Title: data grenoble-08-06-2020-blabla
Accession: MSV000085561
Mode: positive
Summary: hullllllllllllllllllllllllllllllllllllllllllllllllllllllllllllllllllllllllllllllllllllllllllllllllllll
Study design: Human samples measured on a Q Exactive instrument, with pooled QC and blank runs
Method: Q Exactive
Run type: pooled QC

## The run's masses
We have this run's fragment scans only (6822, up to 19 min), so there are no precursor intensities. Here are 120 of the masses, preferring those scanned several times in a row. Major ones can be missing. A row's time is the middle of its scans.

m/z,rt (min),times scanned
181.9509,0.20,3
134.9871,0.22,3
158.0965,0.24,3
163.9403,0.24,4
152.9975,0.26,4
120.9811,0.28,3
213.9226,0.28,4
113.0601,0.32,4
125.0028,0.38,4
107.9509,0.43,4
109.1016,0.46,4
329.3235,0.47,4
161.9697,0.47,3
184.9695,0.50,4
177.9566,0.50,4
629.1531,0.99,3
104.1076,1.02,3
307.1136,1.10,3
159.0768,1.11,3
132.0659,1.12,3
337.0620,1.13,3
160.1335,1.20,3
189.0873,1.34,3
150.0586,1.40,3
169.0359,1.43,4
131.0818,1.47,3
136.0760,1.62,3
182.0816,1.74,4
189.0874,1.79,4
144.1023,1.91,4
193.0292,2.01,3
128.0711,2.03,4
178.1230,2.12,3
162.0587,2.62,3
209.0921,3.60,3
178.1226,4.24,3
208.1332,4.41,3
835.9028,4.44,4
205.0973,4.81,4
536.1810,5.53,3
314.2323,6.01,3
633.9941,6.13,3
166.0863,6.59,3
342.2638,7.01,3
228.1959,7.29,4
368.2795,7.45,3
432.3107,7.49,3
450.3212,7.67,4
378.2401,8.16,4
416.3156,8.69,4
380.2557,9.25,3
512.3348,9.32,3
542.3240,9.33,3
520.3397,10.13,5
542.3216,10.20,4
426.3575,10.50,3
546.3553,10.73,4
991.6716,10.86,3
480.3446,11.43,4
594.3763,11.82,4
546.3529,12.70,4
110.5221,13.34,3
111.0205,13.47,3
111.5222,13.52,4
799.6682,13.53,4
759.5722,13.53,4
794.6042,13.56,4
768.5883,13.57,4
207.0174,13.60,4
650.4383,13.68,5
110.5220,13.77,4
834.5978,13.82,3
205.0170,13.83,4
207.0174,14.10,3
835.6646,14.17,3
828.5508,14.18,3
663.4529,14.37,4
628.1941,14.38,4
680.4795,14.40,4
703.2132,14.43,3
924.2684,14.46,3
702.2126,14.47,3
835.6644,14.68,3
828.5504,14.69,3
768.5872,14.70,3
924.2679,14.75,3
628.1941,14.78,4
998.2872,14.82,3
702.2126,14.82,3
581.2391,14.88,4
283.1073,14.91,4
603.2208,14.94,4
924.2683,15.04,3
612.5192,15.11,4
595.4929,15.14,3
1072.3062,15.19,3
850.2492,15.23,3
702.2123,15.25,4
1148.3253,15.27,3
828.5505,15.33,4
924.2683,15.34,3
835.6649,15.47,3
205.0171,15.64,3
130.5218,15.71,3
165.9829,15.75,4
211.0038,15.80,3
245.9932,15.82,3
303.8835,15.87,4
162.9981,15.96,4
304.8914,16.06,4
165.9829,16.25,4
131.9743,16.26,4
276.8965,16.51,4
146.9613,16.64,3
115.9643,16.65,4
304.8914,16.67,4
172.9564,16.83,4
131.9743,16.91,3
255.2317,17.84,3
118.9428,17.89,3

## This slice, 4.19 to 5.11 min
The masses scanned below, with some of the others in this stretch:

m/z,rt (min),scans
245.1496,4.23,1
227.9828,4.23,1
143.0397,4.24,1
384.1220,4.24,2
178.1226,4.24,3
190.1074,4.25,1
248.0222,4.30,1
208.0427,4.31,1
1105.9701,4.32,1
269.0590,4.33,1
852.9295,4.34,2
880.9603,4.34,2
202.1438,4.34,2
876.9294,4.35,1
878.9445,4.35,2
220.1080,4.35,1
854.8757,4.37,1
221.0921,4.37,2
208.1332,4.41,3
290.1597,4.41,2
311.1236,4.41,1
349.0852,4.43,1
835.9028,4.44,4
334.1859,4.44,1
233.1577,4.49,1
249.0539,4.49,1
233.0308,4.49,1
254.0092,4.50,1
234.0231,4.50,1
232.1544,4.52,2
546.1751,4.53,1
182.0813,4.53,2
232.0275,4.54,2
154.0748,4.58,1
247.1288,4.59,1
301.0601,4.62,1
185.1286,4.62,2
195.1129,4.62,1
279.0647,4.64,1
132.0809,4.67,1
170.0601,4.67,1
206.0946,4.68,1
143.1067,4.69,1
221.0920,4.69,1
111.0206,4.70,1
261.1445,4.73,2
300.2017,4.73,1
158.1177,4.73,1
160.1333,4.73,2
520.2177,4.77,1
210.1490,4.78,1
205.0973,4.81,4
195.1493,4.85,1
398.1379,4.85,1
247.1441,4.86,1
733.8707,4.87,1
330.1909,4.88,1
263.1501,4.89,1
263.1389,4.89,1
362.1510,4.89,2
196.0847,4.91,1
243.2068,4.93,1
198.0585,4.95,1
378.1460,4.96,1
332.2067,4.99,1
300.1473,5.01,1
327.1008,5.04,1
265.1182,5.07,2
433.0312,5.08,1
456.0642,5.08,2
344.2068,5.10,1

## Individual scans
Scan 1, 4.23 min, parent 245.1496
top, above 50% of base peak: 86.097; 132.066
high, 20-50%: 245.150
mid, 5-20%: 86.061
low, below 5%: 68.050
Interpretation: Likely CC(C)CC(N)C(=O)N1CC(O)CC1C(=O)O or a close isomer (C11H20N2O4, [M+H]+). Confidence 0.70.
Peak assignments:
245.150: C11H21N2O4+ precursor
132.066: C5H10NO3+
86.097: C5H12N+
86.061: C4H8NO+

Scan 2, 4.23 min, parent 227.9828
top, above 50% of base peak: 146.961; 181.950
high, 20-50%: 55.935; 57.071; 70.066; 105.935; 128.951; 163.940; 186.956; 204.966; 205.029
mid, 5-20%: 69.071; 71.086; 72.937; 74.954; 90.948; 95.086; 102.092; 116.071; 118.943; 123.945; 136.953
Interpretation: Likely inorganic or metal-containing ion. Confidence 0.80.

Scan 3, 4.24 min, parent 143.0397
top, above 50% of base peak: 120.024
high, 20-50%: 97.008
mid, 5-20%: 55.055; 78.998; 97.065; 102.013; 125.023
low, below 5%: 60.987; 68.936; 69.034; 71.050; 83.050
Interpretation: Low-mass fragments fit 97.065 C6H9O+, 55.055 C4H7+.

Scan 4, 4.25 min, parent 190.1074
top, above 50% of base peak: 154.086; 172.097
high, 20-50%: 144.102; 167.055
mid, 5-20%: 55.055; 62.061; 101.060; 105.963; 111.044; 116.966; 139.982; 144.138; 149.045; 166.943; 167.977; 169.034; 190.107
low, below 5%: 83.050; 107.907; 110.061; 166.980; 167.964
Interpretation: Composition C8H16NO4+; not identified further. Confidence 1.00.
Peak assignments:
190.107: C8H16NO4+ precursor
172.097: C8H14NO3+
154.086: C8H12NO2+
144.102: C7H14NO2+
111.044: C6H7O2+
110.061: C6H8NO+
101.060: C5H9O2+
83.050: C5H7O+
62.061: C2H8NO+
55.055: C4H7+

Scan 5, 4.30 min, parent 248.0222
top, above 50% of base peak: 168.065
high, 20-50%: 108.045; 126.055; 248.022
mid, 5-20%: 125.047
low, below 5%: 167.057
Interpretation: Likely formula C8H9NO6S ([M+H]+, ion C8H10NO6S+). Confidence 0.99. Likely class: Organic sulfuric acids and derivatives.
Peak assignments:
248.022: C8H10NO6S+ precursor
168.065: C8H10NO3+
126.055: C6H8NO2+
108.045: C6H6NO+

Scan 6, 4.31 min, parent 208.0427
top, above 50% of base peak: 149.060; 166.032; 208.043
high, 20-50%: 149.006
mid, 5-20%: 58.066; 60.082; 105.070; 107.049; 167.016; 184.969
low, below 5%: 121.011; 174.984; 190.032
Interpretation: Composition C10H10NO2S+; not identified further. Confidence 1.00.
Peak assignments:
208.043: C10H10NO2S+ precursor
167.016: C8H7O2S+
166.032: C8H8NOS+
149.060: C9H9O2+
149.006: C8H5OS+
107.049: C7H7O+
105.070: C8H9+

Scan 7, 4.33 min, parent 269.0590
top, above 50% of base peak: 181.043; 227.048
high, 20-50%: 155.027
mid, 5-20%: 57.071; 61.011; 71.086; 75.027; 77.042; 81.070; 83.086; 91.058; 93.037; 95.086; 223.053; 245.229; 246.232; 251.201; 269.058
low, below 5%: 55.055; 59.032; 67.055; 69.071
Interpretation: Likely formula C11H12N2O4S ([M+H]+, ion C11H13N2O4S+). Confidence 0.92.
Peak assignments:
269.058: C11H13N2O4S+ precursor
181.043: C8H9N2OS+
155.027: C6H7N2OS+
95.086: C7H11+
93.037: C3H9OS+
81.070: C6H9+
77.042: C3H9S+
75.027: C3H7S+
69.071: C5H9+
67.055: C5H7+
61.011: C2H5S+
57.071: C4H9+
55.055: C4H7+

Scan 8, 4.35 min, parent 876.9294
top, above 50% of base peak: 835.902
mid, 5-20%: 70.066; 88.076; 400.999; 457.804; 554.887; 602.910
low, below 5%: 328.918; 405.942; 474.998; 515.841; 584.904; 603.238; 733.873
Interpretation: Low-mass fragments fit 88.076 C4H10NO+, 70.066 C4H8N+.

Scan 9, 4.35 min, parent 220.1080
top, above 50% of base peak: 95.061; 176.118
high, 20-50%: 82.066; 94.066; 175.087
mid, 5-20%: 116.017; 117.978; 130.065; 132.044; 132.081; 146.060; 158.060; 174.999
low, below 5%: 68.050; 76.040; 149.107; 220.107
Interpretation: Likely formula C11H13N3O2 ([M+H]+, ion C11H14N3O2+). Confidence 0.73.
Peak assignments:
220.107: C11H14N3O2+ precursor
176.118: C10H14N3+
175.087: C10H11N2O+
158.060: C10H8NO+
146.060: C9H8NO+
132.081: C9H10N+
132.044: C8H6NO+
130.065: C9H8N+
95.061: C5H7N2+
94.066: C6H8N+
82.066: C5H8N+
76.040: C2H6NO2+

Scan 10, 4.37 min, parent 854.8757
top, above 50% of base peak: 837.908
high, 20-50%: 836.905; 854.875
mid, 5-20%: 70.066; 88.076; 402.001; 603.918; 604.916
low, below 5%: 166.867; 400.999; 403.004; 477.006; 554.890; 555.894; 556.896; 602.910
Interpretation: Low-mass fragments fit 88.076 C4H10NO+, 70.066 C4H8N+.

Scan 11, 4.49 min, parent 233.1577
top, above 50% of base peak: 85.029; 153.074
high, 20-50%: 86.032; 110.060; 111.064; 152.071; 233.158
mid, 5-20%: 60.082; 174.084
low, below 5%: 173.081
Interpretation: Composition C11H22NO4+; not identified further. The selected precursor is its M+1 isotope peak.

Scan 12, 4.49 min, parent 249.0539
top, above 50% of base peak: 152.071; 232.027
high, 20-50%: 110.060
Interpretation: Paracetamol sulfate, CC(=O)Nc1ccc(OS(=O)(=O)O)cc1; C8H9NO5S, [M+NH4]+. No standard was run. Confidence 0.96. Likely class: Organic sulfuric acids and derivatives.
Chance of each structure for C8H9NO5S [M+NH4]+:
Paracetamol sulfate, CC(=O)Nc1ccc(OS(=O)(=O)O)cc1: 0.96
something else: 0.04
Peak assignments:
232.027: C8H10NO5S+
152.071: C8H10NO2+ (*Oc1ccc(NC(C)=O)cc1)
110.060: C6H8NO+

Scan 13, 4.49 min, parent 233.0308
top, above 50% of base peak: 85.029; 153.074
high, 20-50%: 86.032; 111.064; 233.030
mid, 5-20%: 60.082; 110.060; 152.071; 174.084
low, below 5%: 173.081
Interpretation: Composition C8H10NO5S+; not identified further. The selected precursor is its M+1 isotope peak.

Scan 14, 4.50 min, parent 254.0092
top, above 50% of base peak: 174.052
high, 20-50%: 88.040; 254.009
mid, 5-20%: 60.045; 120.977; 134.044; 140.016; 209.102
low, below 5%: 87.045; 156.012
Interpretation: Comes out with scan 12, and the two masses fit one molecule, C8H9NO5S, as [M+NH4]+ there and [M+Na]+ here. [M+Na]+ of C8H9NO5S, probably Paracetamol sulfate, CC(=O)Nc1ccc(OS(=O)(=O)O)cc1. Confidence 0.84.
Chance of each structure for C8H9NO5S [M+Na]+:
Paracetamol sulfate, CC(=O)Nc1ccc(OS(=O)(=O)O)cc1: 0.84
something else: 0.16
Peak assignments:
254.009: C8H9NNaO5S+ precursor
174.052: C8H9NNaO2+
140.016: C6H6NOS+
88.040: C3H6NO2+
60.045: C2H6NO+

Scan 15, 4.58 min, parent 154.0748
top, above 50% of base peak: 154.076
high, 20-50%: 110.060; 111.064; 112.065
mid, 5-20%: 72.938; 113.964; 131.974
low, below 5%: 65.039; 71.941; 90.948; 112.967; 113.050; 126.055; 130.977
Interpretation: Mass differences fit C2H2O to 112.065. Low-mass fragments fit 110.060 C6H8NO+.

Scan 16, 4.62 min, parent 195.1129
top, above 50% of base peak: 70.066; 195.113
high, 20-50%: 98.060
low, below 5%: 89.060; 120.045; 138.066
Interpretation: [M+H]+ of C10H14N2O2; a weak lead is O=C1C2CCCN2C(=O)C2CCCN12 or something close to it. Confidence 0.67.
Peak assignments:
195.113: C10H15N2O2+ precursor
120.045: C7H6NO+
98.060: C5H8NO+
70.066: C4H8N+

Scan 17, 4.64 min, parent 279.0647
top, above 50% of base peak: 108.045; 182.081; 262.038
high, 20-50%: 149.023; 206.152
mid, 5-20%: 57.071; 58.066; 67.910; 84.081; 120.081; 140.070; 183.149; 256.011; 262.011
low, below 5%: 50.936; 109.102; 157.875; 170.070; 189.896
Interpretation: Likely formula C9H11NO6S ([M+NH4]+, ion C9H15N2O6S+). Confidence 0.96. Likely class: Organic sulfuric acids and derivatives.
Chance of each structure for C9H11NO6S [M+NH4]+:
(4-acetamido-2-methoxyphenyl) hydrogen sulfate, COc1cc(NC(C)=O)ccc1OS(=O)(=O)O: 0.21
COc1ccc(NC(C)=O)cc1OS(=O)(=O)O (in silico): 0.09
2-methoxyacetaminophen sulfate, COc1cc(OS(=O)(=O)O)ccc1NC(C)=O: 0.04
something else: 0.66
Peak assignments:
182.081: C9H12NO3+
149.023: C8H5O3+
140.070: C7H10NO2+
120.081: C8H10N+
108.045: C6H6NO+
84.081: C5H10N+
58.066: C3H8N+
57.071: C4H9+

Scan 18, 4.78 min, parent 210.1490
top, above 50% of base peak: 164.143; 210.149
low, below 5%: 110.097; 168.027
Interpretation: Composition C12H20NO2+; not identified further. Confidence 0.99.
Peak assignments:
210.149: C12H20NO2+ precursor
164.143: C11H18N+
110.097: C7H12N+

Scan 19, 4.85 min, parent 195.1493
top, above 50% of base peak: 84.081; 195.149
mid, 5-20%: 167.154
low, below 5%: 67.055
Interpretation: Composition C11H19N2O+; not identified further. Confidence 0.99.
Peak assignments:
195.149: C11H19N2O+ precursor
167.154: C10H19N2+
84.081: C5H10N+
67.055: C5H7+

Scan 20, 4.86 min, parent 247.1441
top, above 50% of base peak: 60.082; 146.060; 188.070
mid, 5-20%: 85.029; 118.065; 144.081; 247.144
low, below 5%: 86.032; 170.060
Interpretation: [M+H]+, C14H18N2O2, C[N+](C)(C)C(Cc1c[nH]c2ccccc12)C(=O)[O-], Hypaphorine [level 2] No standard was run, so an isomer is possible.
Peak assignments:
247.144: C14H19N2O2+ precursor
188.070: C11H10NO2+
170.060: C11H8NO+
146.060: C9H8NO+
144.081: C10H10N+
118.065: C8H8N+ (*c1c[nH]c2ccccc12)
60.082: C3H10N+ protonated trimethylamine

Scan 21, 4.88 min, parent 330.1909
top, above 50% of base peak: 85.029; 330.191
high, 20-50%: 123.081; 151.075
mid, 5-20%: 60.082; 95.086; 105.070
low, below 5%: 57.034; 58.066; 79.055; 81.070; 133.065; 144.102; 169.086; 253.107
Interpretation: Lipid: CAR 9:2;O2 (C16H27NO6, [M+H]+).
Peak assignments:
330.191: C16H28NO6+ precursor
169.086: C9H13O3+
151.075: C9H11O2+
144.102: C7H14NO2+
123.081: C8H11O+
105.070: C8H9+
95.086: C7H11+
85.029: C4H5O2+
81.070: C6H9+
79.055: C6H7+
60.082: C3H10N+

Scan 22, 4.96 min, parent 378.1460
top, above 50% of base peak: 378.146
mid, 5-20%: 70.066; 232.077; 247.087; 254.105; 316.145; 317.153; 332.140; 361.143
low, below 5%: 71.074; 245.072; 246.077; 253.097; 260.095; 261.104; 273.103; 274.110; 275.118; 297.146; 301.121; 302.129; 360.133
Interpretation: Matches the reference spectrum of Levofloxacin N-oxide. Formula C18H20FN3O5, ion [M+H]+, structure CC1COc2c(N3CC[N+](C)([O-])CC3)c(F)cc3c(=O)c(C(=O)O)cn1c23.
Peak assignments:
378.146: C18H21FN3O5+ precursor
301.121: C13H18FN2O5+
275.118: C12H18FNO5+•
274.110: C12H17FNO5+
273.103: C15H14FN2O2+
254.105: C15H14N2O2+•
247.087: C16H11N2O+
245.072: C16H9N2O+
70.066: C4H8N+

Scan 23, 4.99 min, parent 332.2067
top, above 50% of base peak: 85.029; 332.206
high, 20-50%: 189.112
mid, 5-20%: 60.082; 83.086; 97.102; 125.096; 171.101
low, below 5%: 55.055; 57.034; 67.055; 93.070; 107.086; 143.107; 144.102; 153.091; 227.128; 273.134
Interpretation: CAR 9:1;O2, C16H29NO6, [M+H]+; acylcarnitine by its class-specific fragments. The places of the oxygens and of any double bond are not determined.
Peak assignments:
332.206: C16H30NO6+ precursor
273.134: C13H21O6+
227.128: C12H19O4+
189.112: C9H17O4+
171.101: C9H15O3+
153.091: C9H13O2+
144.102: C7H14NO2+
143.107: C8H15O2+
125.096: C8H13O+
107.086: C8H11+
97.102: C7H13+
85.029: C4H5O2+
83.086: C6H11+
60.082: C3H10N+
55.055: C4H7+

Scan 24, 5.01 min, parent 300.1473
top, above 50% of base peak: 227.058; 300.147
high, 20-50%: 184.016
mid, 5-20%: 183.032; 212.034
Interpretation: Putatively Metoclopramide (C14H22ClN3O2, [M+H]+): c1(C(=O)NCCN(CC)CC)cc(Cl)c(N)cc1OC.
Peak assignments:
300.147: C14H23ClN3O2+ precursor
227.058: C10H12ClN2O2+ (*CCNC(=O)c1cc(Cl)c(N)cc1OC)
184.016: C8H7ClNO2+ (*C(=O)c1cc(Cl)c(N)cc1OC)
183.032: C8H8ClN2O+

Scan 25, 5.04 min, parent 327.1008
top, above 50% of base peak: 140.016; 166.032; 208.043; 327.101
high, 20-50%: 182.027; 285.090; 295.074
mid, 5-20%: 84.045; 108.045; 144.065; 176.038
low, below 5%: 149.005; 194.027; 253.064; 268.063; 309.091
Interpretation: Likely formula C14H18N2O5S ([M+H]+, ion C14H19N2O5S+). Confidence 1.00.
Chance of each structure for C14H18N2O5S [M+H]+:
COC(=O)C(CSc1cc(NC(C)=O)ccc1O)NC(C)=O (in silico): 0.22
something else: 0.78
Peak assignments:
327.101: C14H19N2O5S+ precursor
208.043: C10H10NO2S+
194.027: C9H8NO2S+
182.027: C8H8NO2S+
176.038: C6H10NO3S+
166.032: C8H8NOS+
149.005: C8H5OS+
144.065: C6H10NO3+
140.016: C6H6NOS+
108.045: C6H6NO+
84.045: C4H6NO+

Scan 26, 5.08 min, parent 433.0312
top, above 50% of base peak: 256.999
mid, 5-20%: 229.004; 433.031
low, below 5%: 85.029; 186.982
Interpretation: Likely formula C15H14Cl2N4O7 ([M+H]+, ion C15H15Cl2N4O7+). Confidence 0.98.
Chance of each structure for C15H14Cl2N4O7 [M+H]+:
Nc1nc(=O)c(-c2cccc(Cl)c2Cl)nn1C1OC(C(=O)O)C(O)C(O)C1O: 0.46
Nc1nnc(-c2cccc(Cl)c2Cl)c(=O)n1C1OC(C(=O)O)C(O)C(O)C1O (in silico): 0.06
something else: 0.48
Peak assignments:
433.031: C15H15Cl2N4O7+ precursor
256.999: C8H11Cl2O5+
85.029: C4H5O2+

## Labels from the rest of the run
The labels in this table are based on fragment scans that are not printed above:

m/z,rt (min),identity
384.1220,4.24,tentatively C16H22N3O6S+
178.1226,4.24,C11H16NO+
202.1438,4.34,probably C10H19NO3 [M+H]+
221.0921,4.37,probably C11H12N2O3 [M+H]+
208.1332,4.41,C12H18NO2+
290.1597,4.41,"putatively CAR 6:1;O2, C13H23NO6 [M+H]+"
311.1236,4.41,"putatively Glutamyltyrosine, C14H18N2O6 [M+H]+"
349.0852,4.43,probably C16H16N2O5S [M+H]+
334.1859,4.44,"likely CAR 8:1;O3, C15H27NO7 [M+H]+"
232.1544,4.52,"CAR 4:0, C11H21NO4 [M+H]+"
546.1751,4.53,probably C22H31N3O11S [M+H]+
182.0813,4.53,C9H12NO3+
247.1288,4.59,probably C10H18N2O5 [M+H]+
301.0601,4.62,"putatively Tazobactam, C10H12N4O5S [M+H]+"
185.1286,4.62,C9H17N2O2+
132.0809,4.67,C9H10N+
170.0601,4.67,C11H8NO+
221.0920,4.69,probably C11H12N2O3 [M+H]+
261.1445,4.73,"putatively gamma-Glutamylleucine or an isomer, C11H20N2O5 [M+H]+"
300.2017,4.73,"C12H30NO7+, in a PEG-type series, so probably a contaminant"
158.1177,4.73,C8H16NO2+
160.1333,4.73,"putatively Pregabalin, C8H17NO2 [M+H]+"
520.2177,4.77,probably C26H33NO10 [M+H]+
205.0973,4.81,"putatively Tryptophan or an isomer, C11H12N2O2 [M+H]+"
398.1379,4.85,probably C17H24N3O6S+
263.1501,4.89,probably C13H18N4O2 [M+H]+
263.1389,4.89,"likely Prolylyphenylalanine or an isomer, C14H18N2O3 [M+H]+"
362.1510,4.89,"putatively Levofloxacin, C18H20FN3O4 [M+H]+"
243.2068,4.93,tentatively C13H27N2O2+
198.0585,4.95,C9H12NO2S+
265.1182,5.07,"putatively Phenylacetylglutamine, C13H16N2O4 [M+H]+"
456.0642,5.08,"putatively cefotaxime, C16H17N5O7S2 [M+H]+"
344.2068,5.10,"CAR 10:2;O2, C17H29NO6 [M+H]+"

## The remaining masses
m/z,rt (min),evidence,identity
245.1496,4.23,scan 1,"likely CC(C)CC(N)C(=O)N1CC(O)CC1C(=O)O or an isomer, C11H20N2O4 [M+H]+"
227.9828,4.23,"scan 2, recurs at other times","probably an inorganic or metal-containing ion (perhaps background, or a peak's tail)"
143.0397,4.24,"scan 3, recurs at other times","unlabelled (perhaps background, or a peak's tail)"
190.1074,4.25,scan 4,C8H16NO4+
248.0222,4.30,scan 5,probably C8H9NO6S [M+H]+
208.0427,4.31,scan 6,C10H10NO2S+
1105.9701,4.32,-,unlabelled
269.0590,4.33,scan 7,probably C11H12N2O4S [M+H]+
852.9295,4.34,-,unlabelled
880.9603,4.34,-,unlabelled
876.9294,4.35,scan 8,unlabelled
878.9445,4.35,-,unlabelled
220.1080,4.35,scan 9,probably C11H13N3O2 [M+H]+
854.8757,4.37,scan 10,unlabelled
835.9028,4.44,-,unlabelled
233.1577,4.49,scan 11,perhaps an isotope peak of C11H22NO4+
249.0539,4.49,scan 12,"Paracetamol sulfate, C8H9NO5S [M+NH4]+"
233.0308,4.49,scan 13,perhaps an isotope peak of C8H10NO5S+
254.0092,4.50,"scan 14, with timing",probably [M+Na]+ of the molecule that gives 249.0539 (Paracetamol sulfate)
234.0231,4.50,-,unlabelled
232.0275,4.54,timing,probably [M+H]+ of the molecule that gives 249.0539 (Paracetamol sulfate)
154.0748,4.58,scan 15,unlabelled
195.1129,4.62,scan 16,"tentatively O=C1C2CCCN2C(=O)C2CCCN12 or an isomer, C10H14N2O2 [M+H]+"
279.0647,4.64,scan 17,probably C9H11NO6S [M+NH4]+
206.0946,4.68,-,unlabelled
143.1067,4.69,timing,probably [M+H-NH3]+ of the molecule that gives 160.1333 (putatively Pregabalin)
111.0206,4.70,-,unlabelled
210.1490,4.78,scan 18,C12H20NO2+
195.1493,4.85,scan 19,C11H19N2O+
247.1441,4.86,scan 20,"putatively Hypaphorine, C14H18N2O2 [M+H]+"
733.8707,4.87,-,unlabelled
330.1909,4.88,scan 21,"CAR 9:2;O2, C16H27NO6 [M+H]+"
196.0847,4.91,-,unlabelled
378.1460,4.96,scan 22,"putatively Levofloxacin N-oxide, C18H20FN3O5 [M+H]+"
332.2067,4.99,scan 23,"CAR 9:1;O2, C16H29NO6 [M+H]+"
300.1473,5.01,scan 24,"putatively Metoclopramide, C14H22ClN3O2 [M+H]+"
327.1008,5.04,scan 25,probably C14H18N2O5S [M+H]+
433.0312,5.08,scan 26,probably C15H14Cl2N4O7 [M+H]+

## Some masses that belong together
- At 4.49 min, 3 masses probably come from one molecule, Paracetamol sulfate (C8H9NO5S): 249.0539 [M+NH4]+, 232.0275 [M+H]+ and 254.0092 [M+Na]+.
- At 4.73 min, 2 masses probably come from one molecule, putatively Pregabalin (C8H17NO2): 160.1333 [M+H]+ and 143.1067 [M+H-NH3]+.